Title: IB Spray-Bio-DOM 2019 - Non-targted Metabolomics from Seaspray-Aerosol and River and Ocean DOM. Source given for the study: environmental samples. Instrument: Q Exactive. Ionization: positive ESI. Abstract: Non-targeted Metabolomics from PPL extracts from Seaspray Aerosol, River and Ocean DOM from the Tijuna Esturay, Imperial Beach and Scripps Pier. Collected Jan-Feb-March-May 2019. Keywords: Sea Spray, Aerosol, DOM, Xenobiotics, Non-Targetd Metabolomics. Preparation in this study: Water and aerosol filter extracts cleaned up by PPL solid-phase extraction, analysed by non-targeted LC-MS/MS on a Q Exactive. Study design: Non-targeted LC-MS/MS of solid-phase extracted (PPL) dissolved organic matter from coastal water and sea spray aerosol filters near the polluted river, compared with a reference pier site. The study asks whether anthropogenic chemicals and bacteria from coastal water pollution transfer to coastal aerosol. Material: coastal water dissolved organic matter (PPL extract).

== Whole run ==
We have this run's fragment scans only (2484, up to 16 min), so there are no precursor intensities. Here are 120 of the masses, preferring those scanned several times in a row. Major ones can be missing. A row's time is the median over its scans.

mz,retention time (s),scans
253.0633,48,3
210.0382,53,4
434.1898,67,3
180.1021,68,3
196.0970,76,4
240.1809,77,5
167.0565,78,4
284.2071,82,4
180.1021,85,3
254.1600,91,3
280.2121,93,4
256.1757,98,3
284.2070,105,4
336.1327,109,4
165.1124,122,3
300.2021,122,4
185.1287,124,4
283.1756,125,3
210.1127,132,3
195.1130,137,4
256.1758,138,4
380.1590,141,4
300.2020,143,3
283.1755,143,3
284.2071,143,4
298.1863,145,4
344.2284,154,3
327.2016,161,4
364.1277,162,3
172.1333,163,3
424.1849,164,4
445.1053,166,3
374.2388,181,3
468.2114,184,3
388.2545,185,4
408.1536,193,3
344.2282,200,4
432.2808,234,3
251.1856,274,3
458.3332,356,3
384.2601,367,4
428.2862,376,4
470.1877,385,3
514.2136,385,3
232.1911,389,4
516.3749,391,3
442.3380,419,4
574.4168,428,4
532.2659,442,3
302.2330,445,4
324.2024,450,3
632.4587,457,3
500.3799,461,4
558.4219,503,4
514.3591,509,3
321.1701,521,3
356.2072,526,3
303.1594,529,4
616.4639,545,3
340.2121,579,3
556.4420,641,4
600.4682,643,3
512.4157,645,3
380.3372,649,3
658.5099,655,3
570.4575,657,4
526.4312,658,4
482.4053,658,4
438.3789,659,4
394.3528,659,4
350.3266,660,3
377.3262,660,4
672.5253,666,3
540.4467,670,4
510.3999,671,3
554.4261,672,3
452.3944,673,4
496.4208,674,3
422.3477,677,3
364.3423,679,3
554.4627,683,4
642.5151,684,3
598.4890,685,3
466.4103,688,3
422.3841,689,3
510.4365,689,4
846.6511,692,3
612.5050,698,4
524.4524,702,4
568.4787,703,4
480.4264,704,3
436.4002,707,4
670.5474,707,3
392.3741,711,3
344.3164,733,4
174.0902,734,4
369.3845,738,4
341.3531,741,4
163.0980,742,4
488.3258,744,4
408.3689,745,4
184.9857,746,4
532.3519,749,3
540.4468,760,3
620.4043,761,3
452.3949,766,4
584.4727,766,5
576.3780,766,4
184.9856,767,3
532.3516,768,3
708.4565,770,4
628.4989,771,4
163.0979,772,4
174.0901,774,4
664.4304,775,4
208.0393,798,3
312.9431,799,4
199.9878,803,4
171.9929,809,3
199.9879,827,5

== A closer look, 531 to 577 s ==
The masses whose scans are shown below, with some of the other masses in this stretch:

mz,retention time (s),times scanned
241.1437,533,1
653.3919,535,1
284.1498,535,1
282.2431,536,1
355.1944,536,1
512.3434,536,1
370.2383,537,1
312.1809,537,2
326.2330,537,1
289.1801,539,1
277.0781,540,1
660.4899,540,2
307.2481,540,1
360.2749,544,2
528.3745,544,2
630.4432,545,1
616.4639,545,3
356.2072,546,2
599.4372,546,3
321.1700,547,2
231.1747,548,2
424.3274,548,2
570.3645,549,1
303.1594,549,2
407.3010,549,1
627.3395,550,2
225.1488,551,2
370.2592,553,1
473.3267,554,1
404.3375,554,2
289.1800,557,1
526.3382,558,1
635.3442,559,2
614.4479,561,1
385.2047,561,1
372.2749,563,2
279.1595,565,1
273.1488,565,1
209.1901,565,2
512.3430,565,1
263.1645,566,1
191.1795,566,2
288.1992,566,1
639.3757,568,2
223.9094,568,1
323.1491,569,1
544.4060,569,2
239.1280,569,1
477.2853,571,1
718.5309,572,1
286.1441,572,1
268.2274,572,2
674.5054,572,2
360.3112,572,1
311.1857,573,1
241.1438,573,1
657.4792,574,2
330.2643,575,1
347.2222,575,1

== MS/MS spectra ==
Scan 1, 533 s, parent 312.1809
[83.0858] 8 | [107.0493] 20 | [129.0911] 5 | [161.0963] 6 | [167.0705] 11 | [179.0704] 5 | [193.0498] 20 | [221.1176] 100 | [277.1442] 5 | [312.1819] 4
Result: Likely formula C16H22O5 ([M+NH4]+, ion C16H26NO5+). Confidence 0.99.
Peak formulas, by exact mass: 312.1819 = C16H26NO5+ (precursor); 277.1442 = C16H21O4+ (loss of H2O + NH3); 221.1176 = C13H17O3+ (loss of C3H9NO2); 179.0704 = C10H11O3+ (loss of C6H15NO2); 167.0705 = C9H11O3+ (loss of C7H15NO2); 161.0963 = C11H13O+ (loss of C5H13NO4); 129.0911 = C7H13O2+ (loss of C9H13NO3); 107.0493 = C7H7O+; 83.0858 = C6H11+

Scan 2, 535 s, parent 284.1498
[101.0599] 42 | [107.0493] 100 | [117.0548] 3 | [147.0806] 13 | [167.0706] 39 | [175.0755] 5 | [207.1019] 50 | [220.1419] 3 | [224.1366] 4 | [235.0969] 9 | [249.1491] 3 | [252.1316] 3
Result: Likely formula C14H18O5 ([M+NH4]+, ion C14H22NO5+). Confidence 0.99.
Peak formulas, by exact mass: 235.0969 = C13H15O4+; 207.1019 = C12H15O3+ (loss of C2H7NO2); 175.0755 = C11H11O2+; 167.0706 = C9H11O3+ (loss of C5H11NO2); 147.0806 = C10H11O+ (loss of C4H11NO4); 107.0493 = C7H7O+ (loss of C7H15NO4); 101.0599 = C5H9O2+ (loss of C9H13NO3)

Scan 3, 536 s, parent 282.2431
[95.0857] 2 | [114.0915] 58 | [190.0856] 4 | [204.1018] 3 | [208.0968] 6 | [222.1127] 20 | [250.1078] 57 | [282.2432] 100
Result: Tentative composition C17H32NO2+.

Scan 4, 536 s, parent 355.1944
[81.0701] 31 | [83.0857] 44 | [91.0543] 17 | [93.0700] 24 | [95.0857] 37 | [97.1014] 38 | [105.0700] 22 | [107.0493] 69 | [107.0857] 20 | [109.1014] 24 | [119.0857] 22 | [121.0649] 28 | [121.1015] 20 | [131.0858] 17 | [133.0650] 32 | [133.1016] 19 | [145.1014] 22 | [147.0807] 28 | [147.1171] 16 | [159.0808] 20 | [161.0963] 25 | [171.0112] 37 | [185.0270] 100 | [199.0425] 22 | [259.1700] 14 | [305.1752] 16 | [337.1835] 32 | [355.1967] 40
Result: Tentative composition C19H31O4S+. Confidence 0.79.
Peak formulas, by exact mass: 355.1967 = C19H31O4S+ (precursor); 337.1835 = C19H29O3S+ (loss of H2O); 305.1752 = C18H25O4+; 259.1700 = C17H23O2+; 199.0425 = C9H11O3S+ (loss of C10H20O); 185.0270 = C8H9O3S+ (loss of C11H22O); 171.0112 = C7H7O3S+ (loss of C12H24O); 161.0963 = C11H13O+ (loss of C8H18O3S); 159.0808 = C11H11O+; 147.1171 = C11H15+; 147.0807 = C10H11O+; 145.1014 = C11H13+; 133.0650 = C9H9O+; 131.0858 = C10H11+; 121.1015 = C9H13+; 121.0649 = C8H9O+; 119.0857 = C9H11+; 109.1014 = C8H13+; 107.0857 = C8H11+; 107.0493 = C7H7O+; 105.0700 = C8H9+; 97.1014 = C7H13+; 95.0857 = C7H11+; 93.0700 = C7H9+; 91.0543 = C7H7+; 83.0857 = C6H11+; 81.0701 = C6H9+

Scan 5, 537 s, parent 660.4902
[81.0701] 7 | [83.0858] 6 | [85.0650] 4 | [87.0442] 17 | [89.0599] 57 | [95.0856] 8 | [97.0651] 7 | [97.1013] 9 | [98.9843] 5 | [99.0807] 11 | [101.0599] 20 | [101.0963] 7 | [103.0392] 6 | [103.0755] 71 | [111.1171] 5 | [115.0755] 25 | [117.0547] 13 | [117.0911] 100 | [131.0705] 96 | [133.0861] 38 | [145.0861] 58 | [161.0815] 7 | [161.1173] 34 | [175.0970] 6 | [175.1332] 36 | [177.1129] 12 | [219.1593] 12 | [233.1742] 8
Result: Likely formula C32H66O12 ([M+NH4]+, ion C32H70NO12+). Confidence 0.90.
Peak formulas, by exact mass: 233.1742 = C12H25O4+; 219.1593 = C11H23O4+; 177.1129 = C8H17O4+; 175.1332 = C9H19O3+; 175.0970 = C8H15O4+; 161.1173 = C8H17O3+; 161.0815 = C7H13O4+; 145.0861 = C7H13O3+; 131.0705 = C6H11O3+; 117.0911 = C6H13O2+; 117.0547 = C5H9O3+; 115.0755 = C6H11O2+; 111.1171 = C8H15+; 103.0755 = C5H11O2+; 103.0392 = C4H7O3+; 101.0963 = C6H13O+; 101.0599 = C5H9O2+; 99.0807 = C6H11O+; 97.1013 = C7H13+; 97.0651 = C6H9O+; 95.0856 = C7H11+; 89.0599 = C4H9O2+; 87.0442 = C4H7O2+; 85.0650 = C5H9O+; 83.0858 = C6H11+; 81.0701 = C6H9+

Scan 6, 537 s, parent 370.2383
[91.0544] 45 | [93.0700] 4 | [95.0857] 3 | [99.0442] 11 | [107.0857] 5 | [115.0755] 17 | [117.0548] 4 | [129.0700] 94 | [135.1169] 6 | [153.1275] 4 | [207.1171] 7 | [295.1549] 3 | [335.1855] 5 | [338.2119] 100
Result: Tentative composition C23H32NO3+. Confidence 0.81.
Peak formulas, by exact mass: 338.2119 = C22H28NO2+ (loss of CH4O); 207.1171 = C16H15+ (loss of C7H17NO3); 135.1169 = C10H15+; 129.0700 = C10H9+; 115.0755 = C6H11O2+; 107.0857 = C8H11+; 99.0442 = C5H7O2+; 91.0544 = C7H7+

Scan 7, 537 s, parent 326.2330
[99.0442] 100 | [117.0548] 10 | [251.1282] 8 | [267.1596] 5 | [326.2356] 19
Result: Tentative composition C18H32NO4+. Confidence 0.85.
Peak formulas, by exact mass: 326.2356 = C18H32NO4+ (precursor); 267.1596 = C15H23O4+ (loss of C3H9N); 117.0548 = C5H9O3+; 99.0442 = C5H7O2+

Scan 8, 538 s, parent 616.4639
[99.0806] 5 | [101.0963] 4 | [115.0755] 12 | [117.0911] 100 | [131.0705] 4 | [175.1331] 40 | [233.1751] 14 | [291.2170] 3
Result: PPG (10), CC(O)COC(C)COC(C)COC(C)COC(C)COC(C)COC(C)COC(C)COC(C)COC(C)CO or a close isomer (C30H62O11, [M+NH4]+). Confidence 0.95. Likely class: Organooxygen compounds.
Peak formulas, by exact mass: 233.1751 = C12H25O4+; 175.1331 = C9H19O3+; 117.0911 = C6H13O2+; 115.0755 = C6H11O2+; 99.0806 = C6H11O+
Chance of each structure for C30H62O11 [M+NH4]+: PPG (10), CC(O)COC(C)COC(C)COC(C)COC(C)COC(C)COC(C)COC(C)COC(C)COC(C)CO: 48%; CC(O)COC(C)COC(C)COC(C)COC(C)COCC(C)OCC(C)OCC(C)OCC(C)OCC(C)O: 10%; something else: 42%

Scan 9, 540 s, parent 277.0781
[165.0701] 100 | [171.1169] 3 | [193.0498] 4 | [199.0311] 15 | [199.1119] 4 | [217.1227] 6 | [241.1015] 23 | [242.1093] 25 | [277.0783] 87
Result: Composition C19H14Cl+; not identified further. Confidence 0.99.
Peak formulas, by exact mass: 277.0783 = C19H14Cl+ (precursor); 242.1093 = C19H14+•; 241.1015 = C19H13+ (loss of HCl); 199.0311 = C13H8Cl+ (loss of C6H6); 165.0701 = C13H9+ (loss of C6H5Cl)

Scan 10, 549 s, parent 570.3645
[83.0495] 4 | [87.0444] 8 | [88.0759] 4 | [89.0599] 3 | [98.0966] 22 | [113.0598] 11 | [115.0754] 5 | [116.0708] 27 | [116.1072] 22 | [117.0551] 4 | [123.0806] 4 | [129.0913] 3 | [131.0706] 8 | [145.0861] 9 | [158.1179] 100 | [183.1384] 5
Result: Composition C30H52NO9+; not identified further. Confidence 0.98.
Peak formulas, by exact mass: 183.1384 = C11H19O2+; 158.1179 = C8H16NO2+; 145.0861 = C7H13O3+; 131.0706 = C6H11O3+; 116.1072 = C6H14NO+; 116.0708 = C5H10NO2+; 115.0754 = C6H11O2+; 113.0598 = C6H9O2+; 98.0966 = C6H12N+; 88.0759 = C4H10NO+; 87.0444 = C4H7O2+

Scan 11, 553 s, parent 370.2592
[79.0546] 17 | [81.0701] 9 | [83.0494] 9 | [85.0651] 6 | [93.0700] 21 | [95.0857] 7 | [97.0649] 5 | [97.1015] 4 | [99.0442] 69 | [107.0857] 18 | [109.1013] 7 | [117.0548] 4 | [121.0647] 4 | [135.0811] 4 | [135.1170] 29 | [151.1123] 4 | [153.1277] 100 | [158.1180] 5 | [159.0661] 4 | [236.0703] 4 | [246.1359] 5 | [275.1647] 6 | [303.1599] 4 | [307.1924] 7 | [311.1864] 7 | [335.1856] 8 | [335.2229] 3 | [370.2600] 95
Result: Composition C20H36NO5+; not identified further. Confidence 1.00.
Peak formulas, by exact mass: 370.2600 = C20H36NO5+ (precursor); 311.1864 = C17H27O5+ (loss of C3H9N); 275.1647 = C17H23O3+; 158.1180 = C8H16NO2+; 153.1277 = C10H17O+; 151.1123 = C10H15O+; 135.1170 = C10H15+; 109.1013 = C8H13+; 107.0857 = C8H11+; 99.0442 = C5H7O2+; 97.0649 = C6H9O+; 95.0857 = C7H11+; 93.0700 = C7H9+; 85.0651 = C5H9O+; 83.0494 = C5H7O+; 81.0701 = C6H9+; 79.0546 = C6H7+

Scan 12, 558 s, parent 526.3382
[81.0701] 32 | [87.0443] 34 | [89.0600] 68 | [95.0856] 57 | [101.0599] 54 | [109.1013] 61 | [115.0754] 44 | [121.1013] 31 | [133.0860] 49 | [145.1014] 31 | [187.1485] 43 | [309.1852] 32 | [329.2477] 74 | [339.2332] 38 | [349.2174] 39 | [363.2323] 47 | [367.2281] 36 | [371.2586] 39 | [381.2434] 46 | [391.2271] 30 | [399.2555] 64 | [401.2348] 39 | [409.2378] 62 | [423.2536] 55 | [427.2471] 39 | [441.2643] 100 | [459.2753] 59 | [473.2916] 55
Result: Likely formula C28H44O8 ([M+NH4]+, ion C28H48NO8+). Confidence 0.97.
Peak formulas, by exact mass: 473.2916 = C28H41O6+ (loss of 2 H2O + NH3); 459.2753 = C27H39O6+; 441.2643 = C27H37O5+; 427.2471 = C26H35O5+; 423.2536 = C27H35O4+; 409.2378 = C26H33O4+; 381.2434 = C25H33O3+; 363.2323 = C25H31O2+; 329.2477 = C22H33O2+ (loss of C6H15NO6); 187.1485 = C14H19+; 145.1014 = C11H13+; 121.1013 = C9H13+; 115.0754 = C6H11O2+; 109.1013 = C8H13+; 101.0599 = C5H9O2+; 95.0856 = C7H11+; 87.0443 = C4H7O2+; 81.0701 = C6H9+

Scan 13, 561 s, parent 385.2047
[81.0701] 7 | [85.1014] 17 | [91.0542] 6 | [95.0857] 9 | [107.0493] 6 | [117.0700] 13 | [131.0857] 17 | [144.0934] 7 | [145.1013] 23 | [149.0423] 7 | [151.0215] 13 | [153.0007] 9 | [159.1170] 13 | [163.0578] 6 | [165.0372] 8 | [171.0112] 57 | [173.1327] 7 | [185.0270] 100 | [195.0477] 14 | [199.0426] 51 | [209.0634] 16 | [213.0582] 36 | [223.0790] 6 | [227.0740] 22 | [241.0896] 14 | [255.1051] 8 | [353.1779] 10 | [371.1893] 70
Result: Likely formula C20H32O5S ([M+H]+, ion C20H33O5S+). Confidence 1.00.
Peak formulas, by exact mass: 371.1893 = C19H31O5S+ (loss of CH2); 353.1779 = C19H29O4S+ (loss of CH4O); 255.1051 = C13H19O3S+ (loss of C7H14O2); 241.0896 = C12H17O3S+ (loss of C8H16O2); 227.0740 = C11H15O3S+ (loss of C9H18O2); 223.0790 = C12H15O2S+ (loss of C8H18O3); 213.0582 = C10H13O3S+ (loss of C10H20O2); 209.0634 = C11H13O2S+ (loss of C9H20O3); 199.0426 = C9H11O3S+ (loss of C11H22O2); 195.0477 = C10H11O2S+ (loss of C10H22O3); 185.0270 = C8H9O3S+; 173.1327 = C13H17+; 171.0112 = C7H7O3S+; 165.0372 = C9H9OS+; 163.0578 = C10H11S+; 159.1170 = C12H15+; 153.0007 = C7H5O2S+; 151.0215 = C8H7OS+; 149.0423 = C9H9S+; 145.1013 = C11H13+; 131.0857 = C10H11+; 117.0700 = C9H9+; 107.0493 = C7H7O+; 95.0857 = C7H11+; 91.0542 = C7H7+; 85.1014 = C6H13+; 81.0701 = C6H9+

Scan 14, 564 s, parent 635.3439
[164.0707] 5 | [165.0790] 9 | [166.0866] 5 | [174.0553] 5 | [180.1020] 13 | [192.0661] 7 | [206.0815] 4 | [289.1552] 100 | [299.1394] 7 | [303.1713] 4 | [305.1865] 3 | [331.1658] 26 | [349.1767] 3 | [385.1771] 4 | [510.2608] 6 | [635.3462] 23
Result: Likely formula C35H46N4O7 ([M+H]+, ion C35H47N4O7+). Confidence 0.93.
Peak formulas, by exact mass: 635.3462 = C35H47N4O7+ (precursor); 510.2608 = C28H36N3O6+ (loss of C7H11NO); 385.1771 = C21H25N2O5+; 331.1658 = C18H23N2O4+; 299.1394 = C17H19N2O3+; 289.1552 = C16H21N2O3+; 206.0815 = C11H12NO3+; 192.0661 = C10H10NO3+; 180.1020 = C10H14NO2+; 174.0553 = C10H8NO2+; 166.0866 = C9H12NO2+; 164.0707 = C9H10NO2+

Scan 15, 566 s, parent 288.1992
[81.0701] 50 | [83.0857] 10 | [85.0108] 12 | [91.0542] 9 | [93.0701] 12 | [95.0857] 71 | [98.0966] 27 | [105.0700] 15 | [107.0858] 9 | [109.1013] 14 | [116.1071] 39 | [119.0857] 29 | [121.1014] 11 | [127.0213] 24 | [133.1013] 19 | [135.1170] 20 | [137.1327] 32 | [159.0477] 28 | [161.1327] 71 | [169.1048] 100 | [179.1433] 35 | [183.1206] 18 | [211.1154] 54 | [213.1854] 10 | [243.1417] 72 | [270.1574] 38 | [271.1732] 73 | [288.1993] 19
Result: Tentative composition C15H30NO2S+. Confidence 0.79.
Peak formulas, by exact mass: 288.1993 = C15H30NO2S+ (precursor); 271.1732 = C15H27O2S+ (loss of NH3); 243.1417 = C13H23O2S+ (loss of C2H7N); 213.1854 = C13H25O2+ (loss of C2H5NS); 211.1154 = C12H19OS+; 183.1206 = C11H19S+ (loss of C4H11NO2); 179.1433 = C12H19O+; 169.1048 = C10H17S+ (loss of C5H13NO2); 161.1327 = C12H17+; 159.0477 = C7H11O2S+ (loss of C8H19N); 137.1327 = C10H17+ (loss of C5H13NO2S); 135.1170 = C10H15+; 127.0213 = C6H7OS+; 121.1014 = C9H13+; 119.0857 = C9H11+; 116.1071 = C6H14NO+ (loss of C9H16OS); 109.1013 = C8H13+ (loss of C7H17NO2S); 107.0858 = C8H11+; 105.0700 = C8H9+; 98.0966 = C6H12N+ (loss of C9H18O2S); 95.0857 = C7H11+ (loss of C8H19NO2S); 93.0701 = C7H9+; 91.0542 = C7H7+; 85.0108 = C4H5S+; 83.0857 = C6H11+; 81.0701 = C6H9+

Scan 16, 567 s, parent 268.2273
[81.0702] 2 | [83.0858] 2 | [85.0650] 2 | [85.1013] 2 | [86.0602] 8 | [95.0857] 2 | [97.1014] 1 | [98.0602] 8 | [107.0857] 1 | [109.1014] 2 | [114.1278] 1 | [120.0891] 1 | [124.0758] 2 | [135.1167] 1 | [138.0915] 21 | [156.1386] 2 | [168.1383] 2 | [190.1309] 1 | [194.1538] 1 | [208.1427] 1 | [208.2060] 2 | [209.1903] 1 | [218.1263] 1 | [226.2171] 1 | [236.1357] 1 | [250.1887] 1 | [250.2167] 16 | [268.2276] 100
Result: Composition C16H30NO2+; not identified further. Confidence 0.99.
Peak formulas, by exact mass: 268.2276 = C16H30NO2+ (precursor); 250.2167 = C16H28NO+ (loss of H2O); 226.2171 = C14H28NO+ (loss of C2H2O); 209.1903 = C14H25O+ (loss of C2H5NO); 208.2060 = C14H26N+ (loss of C2H4O2); 194.1538 = C12H20NO+ (loss of C4H10O); 168.1383 = C10H18NO+ (loss of C6H12O); 156.1386 = C9H18NO+ (loss of C7H12O); 138.0915 = C8H12NO+ (loss of C8H18O); 135.1167 = C10H15+ (loss of C6H15NO2); 124.0758 = C7H10NO+ (loss of C9H20O); 114.1278 = C7H16N+ (loss of C9H14O2); 109.1014 = C8H13+ (loss of C8H17NO2); 107.0857 = C8H11+ (loss of C8H19NO2); 98.0602 = C5H8NO+ (loss of C11H22O); 97.1014 = C7H13+ (loss of C9H17NO2); 95.0857 = C7H11+ (loss of C9H19NO2); 86.0602 = C4H8NO+ (loss of C12H22O); 85.1013 = C6H13+ (loss of C10H17NO2); 85.0650 = C5H9O+ (loss of C11H21NO); 83.0858 = C6H11+ (loss of C10H19NO2); 81.0702 = C6H9+ (loss of C10H21NO2)

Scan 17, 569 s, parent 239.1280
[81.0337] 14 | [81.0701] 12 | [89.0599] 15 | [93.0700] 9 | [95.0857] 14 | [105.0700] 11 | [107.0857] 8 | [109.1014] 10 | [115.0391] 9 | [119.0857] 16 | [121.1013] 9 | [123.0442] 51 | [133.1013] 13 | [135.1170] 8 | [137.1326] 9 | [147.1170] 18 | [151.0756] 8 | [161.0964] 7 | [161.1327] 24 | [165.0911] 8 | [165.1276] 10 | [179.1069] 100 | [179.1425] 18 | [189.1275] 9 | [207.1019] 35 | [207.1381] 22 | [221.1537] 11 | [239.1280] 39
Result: Likely formula C13H18O4 ([M+H]+, ion C13H19O4+). Confidence 0.95.
Peak formulas, by exact mass: 239.1280 = C13H19O4+ (precursor); 207.1019 = C12H15O3+ (loss of CH4O); 179.1069 = C11H15O2+ (loss of C2H4O2); 165.1276 = C11H17O+ (loss of C2H2O3); 165.0911 = C10H13O2+ (loss of C3H6O2); 161.1327 = C12H17+ (loss of CH2O4); 161.0964 = C11H13O+ (loss of C2H6O3); 151.0756 = C9H11O2+ (loss of C4H8O2); 147.1170 = C11H15+ (loss of C2H4O4); 137.1326 = C10H17+ (loss of C3H2O4); 135.1170 = C10H15+ (loss of C3H4O4); 123.0442 = C7H7O2+ (loss of C6H12O2); 121.1013 = C9H13+ (loss of C4H6O4); 119.0857 = C9H11+ (loss of C4H8O4); 115.0391 = C5H7O3+ (loss of C8H12O); 109.1014 = C8H13+ (loss of C5H6O4); 107.0857 = C8H11+ (loss of C5H8O4); 105.0700 = C8H9+ (loss of C5H10O4); 95.0857 = C7H11+ (loss of C6H8O4); 93.0700 = C7H9+ (loss of C6H10O4); 89.0599 = C4H9O2+ (loss of C9H10O2); 81.0701 = C6H9+ (loss of C7H10O4); 81.0337 = C5H5O+ (loss of C8H14O3)

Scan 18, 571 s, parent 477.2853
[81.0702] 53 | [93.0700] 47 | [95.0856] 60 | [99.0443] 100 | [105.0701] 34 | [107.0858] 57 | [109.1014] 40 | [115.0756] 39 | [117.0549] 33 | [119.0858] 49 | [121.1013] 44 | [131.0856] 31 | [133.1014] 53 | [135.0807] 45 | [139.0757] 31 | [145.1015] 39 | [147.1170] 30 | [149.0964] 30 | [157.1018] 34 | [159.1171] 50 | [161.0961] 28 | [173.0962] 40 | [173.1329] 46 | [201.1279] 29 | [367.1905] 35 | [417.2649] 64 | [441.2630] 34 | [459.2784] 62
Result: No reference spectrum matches. No formula scored well. Precursor loses C2H4O2 to 417.2649. Small ions: 173.1329 C13H17+, 159.1171 C12H15+, 157.1018 C12H13+, 149.0964 C10H13O+, 147.1170 C11H15+, 145.1015 C11H13+, 139.0757 C8H11O2+, 135.0807 C9H11O+, 131.0856 C10H11+, 121.1013 C9H13+, 119.0858 C9H11+, 117.0549 C5H9O3+, 115.0756 C6H11O2+, 109.1014 C8H13+, 107.0858 C8H11+, 105.0701 C8H9+, 99.0443 C5H7O2+, 95.0856 C7H11+, 93.0700 C7H9+, 81.0702 C6H9+.

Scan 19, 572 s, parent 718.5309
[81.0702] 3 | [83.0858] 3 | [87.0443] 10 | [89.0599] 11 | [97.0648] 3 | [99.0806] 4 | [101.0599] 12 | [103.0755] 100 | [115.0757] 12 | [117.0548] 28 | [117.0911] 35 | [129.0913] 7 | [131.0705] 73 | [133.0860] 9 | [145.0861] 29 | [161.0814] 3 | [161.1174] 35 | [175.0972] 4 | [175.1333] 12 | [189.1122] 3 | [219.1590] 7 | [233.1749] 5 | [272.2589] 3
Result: Likely formula C35H72O13 ([M+NH4]+, ion C35H76NO13+). Confidence 0.93.
Peak formulas, by exact mass: 233.1749 = C12H25O4+; 219.1590 = C11H23O4+; 175.1333 = C9H19O3+; 161.1174 = C8H17O3+; 145.0861 = C7H13O3+; 131.0705 = C6H11O3+; 129.0913 = C7H13O2+; 117.0911 = C6H13O2+; 117.0548 = C5H9O3+; 115.0757 = C6H11O2+; 103.0755 = C5H11O2+; 101.0599 = C5H9O2+; 99.0806 = C6H11O+; 89.0599 = C4H9O2+; 87.0443 = C4H7O2+

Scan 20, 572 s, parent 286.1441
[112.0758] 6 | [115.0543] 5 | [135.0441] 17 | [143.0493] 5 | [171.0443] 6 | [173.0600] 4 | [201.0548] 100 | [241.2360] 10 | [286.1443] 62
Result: Neutral formula C17H19NO3 ([M+H]+); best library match Piperine, SMILES O=C(C=CC=Cc1ccc2c(c1)OCO2)N1CCCCC1.
Peak formulas, by exact mass: 286.1443 = C17H20NO3+ (precursor); 201.0548 = C12H9O3+ (piece *C(=O)C=CC=Cc1ccc2c(c1)OCO2); 173.0600 = C11H9O2+ (piece *C=CC=Cc1ccc2c(c1)OCO2); 171.0443 = C11H7O2+ (loss of C6H13NO); 143.0493 = C10H7O+ (loss of C7H13NO2); 135.0441 = C8H7O2+ (loss of C9H13NO); 115.0543 = C9H7+ (loss of C8H13NO3); 112.0758 = C6H10NO+ (piece *C(=O)N1CCCCC1)

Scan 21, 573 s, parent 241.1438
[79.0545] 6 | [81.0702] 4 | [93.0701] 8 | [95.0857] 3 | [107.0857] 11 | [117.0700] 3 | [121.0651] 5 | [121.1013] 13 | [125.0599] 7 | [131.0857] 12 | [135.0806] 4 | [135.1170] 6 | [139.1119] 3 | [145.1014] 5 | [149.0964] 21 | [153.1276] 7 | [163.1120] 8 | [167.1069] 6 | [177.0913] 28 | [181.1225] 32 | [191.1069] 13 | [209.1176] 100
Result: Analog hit: Methyl jasmonate | CCC=CCC1C(=O)CCC1CC(=O)OC | [M+H]+ | delta +15.9949 | +O. 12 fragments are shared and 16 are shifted. So [M+H]+ of C13H20O4. The formula is firmer than the structure.
Peak formulas, by exact mass: 209.1176 = C12H17O3+ (loss of CH4O); 191.1069 = C12H15O2+; 181.1225 = C11H17O2+ (loss of C2H4O2); 167.1069 = C10H15O2+ (loss of C3H6O2); 163.1120 = C11H15O+ (loss of C2H6O3); 149.0964 = C10H13O+ (loss of C3H8O3); 139.1119 = C9H15O+ (loss of C4H6O3); 135.0806 = C9H11O+ (loss of C4H10O3); 131.0857 = C10H11+; 125.0599 = C7H9O2+ (loss of C6H12O2); 121.1013 = C9H13+ (loss of C4H8O4); 121.0651 = C8H9O+ (loss of C5H12O3); 107.0857 = C8H11+ (loss of C5H10O4); 95.0857 = C7H11+ (loss of C6H10O4); 93.0701 = C7H9+ (loss of C6H12O4); 81.0702 = C6H9+ (loss of C7H12O4); 79.0545 = C6H7+ (loss of C7H14O4)

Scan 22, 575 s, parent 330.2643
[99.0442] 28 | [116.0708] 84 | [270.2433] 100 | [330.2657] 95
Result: Composition C18H36NO4+; not identified further. Confidence 1.00. Likely class: Carboxylic acids and derivatives.
Peak formulas, by exact mass: 330.2657 = C18H36NO4+ (precursor); 270.2433 = C16H32NO2+ (loss of C2H4O2); 116.0708 = C5H10NO2+; 99.0442 = C5H7O2+
Chance of each structure for C18H35NO4 [M+H]+: 3-[2-carboxyethyl(dodecyl)amino]propanoic acid, CCCCCCCCCCCCN(CCC(=O)O)CCC(=O)O: 7%; CCCCCCCCCCCCNC(C(=O)O)C(C)OC(C)=O: 5%; something else: 88%

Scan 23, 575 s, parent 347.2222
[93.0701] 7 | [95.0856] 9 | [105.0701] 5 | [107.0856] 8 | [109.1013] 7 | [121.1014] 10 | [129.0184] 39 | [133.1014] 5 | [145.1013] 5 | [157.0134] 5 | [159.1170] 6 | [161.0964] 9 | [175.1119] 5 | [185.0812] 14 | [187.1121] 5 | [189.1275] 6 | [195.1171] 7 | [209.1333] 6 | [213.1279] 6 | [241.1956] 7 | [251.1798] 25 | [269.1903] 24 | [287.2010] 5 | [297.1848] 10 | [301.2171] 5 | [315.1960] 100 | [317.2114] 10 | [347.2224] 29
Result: Likely formula C21H30O4 ([M+H]+, ion C21H31O4+). Confidence 0.95.
Peak formulas, by exact mass: 347.2224 = C21H31O4+ (precursor); 317.2114 = C20H29O3+ (loss of CH2O); 315.1960 = C20H27O3+ (loss of CH4O); 301.2171 = C20H29O2+ (loss of CH2O2); 297.1848 = C20H25O2+; 287.2010 = C19H27O2+ (loss of C2H4O2); 269.1903 = C19H25O+ (loss of C2H6O3); 251.1798 = C19H23+; 241.1956 = C18H25+ (loss of C3H6O4); 213.1279 = C15H17O+ (loss of C6H14O3); 189.1275 = C13H17O+ (loss of C8H14O3); 187.1121 = C13H15O+ (loss of C8H16O3); 185.0812 = C9H13O4+ (loss of C12H18); 175.1119 = C12H15O+ (loss of C9H16O3); 161.0964 = C11H13O+ (loss of C10H18O3); 159.1170 = C12H15+ (loss of C9H16O4); 145.1013 = C11H13+; 129.0184 = C5H5O4+; 121.1014 = C9H13+; 109.1013 = C8H13+; 107.0856 = C8H11+; 105.0701 = C8H9+; 95.0856 = C7H11+; 93.0701 = C7H9+

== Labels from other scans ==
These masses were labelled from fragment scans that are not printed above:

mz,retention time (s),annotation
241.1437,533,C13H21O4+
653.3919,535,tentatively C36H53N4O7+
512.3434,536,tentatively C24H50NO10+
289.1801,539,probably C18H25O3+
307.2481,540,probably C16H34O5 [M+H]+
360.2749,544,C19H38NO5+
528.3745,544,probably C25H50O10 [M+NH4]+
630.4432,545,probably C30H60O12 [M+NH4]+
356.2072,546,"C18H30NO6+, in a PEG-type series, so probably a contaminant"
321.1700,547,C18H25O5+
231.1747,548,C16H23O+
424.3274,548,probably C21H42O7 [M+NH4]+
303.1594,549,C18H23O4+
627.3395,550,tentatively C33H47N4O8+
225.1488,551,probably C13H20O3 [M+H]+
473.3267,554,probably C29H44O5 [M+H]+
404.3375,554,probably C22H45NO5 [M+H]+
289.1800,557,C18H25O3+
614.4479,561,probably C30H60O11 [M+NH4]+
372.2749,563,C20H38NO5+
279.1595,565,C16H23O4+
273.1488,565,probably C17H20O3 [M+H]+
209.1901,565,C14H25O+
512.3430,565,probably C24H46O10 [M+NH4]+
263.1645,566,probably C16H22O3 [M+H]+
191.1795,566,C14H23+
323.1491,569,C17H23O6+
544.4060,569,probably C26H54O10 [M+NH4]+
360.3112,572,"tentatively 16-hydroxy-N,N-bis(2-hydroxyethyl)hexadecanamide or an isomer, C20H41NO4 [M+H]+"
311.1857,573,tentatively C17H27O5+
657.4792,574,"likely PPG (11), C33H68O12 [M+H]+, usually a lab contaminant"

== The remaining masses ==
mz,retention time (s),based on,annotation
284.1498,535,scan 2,probably C14H18O5 [M+NH4]+
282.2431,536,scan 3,tentatively C17H32NO2+
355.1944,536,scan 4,tentatively C19H31O4S+
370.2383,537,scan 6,tentatively C23H32NO3+
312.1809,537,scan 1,"probably C16H22O5 [M+NH4]+, in a PEG-type series, so probably a contaminant"
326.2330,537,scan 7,tentatively C18H32NO4+
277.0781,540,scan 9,C19H14Cl+
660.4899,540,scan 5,probably C32H66O12 [M+NH4]+
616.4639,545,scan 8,"PPG (10) or an isomer, C30H62O11 [M+NH4]+, usually a lab contaminant"
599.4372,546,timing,"probably [M+H]+ of the molecule that gives 616.4639 (PPG (10) or an isomer), usually a lab contaminant"
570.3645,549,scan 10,C30H52NO9+
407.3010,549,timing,probably [M+H]+ of the molecule that gives 424.3274 (C21H42O7)
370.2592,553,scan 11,C20H36NO5+
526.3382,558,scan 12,probably C28H44O8 [M+NH4]+
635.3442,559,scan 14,probably C35H46N4O7 [M+H]+
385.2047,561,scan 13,probably C20H32O5S [M+H]+
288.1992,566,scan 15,tentatively C15H30NO2S+
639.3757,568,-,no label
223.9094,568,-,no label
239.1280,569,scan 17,probably C13H18O4 [M+H]+
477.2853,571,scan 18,no label
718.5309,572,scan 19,probably C35H72O13 [M+NH4]+
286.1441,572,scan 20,"putatively Piperine, C17H19NO3 [M+H]+"
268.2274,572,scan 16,C16H30NO2+
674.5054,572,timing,"probably [M+NH4]+ of the molecule that gives 657.4792 (likely PPG (11)), usually a lab contaminant"
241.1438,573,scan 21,probably C13H20O4 [M+H]+
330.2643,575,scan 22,C18H36NO4+
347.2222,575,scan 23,probably C21H30O4 [M+H]+

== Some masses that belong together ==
- At 545 s, 2 masses probably come from one molecule, PPG (10) or an isomer (C30H62O11), usually a lab contaminant: 616.4639 [M+NH4]+ and 599.4372 [M+H]+.
- At 548 s, 2 masses probably come from one molecule, C21H42O7: 424.3274 [M+NH4]+ and 407.3010 [M+H]+.
- At 574 s, 2 masses probably come from one molecule, likely PPG (11) (C33H68O12), usually a lab contaminant: 657.4792 [M+H]+ and 674.5054 [M+NH4]+.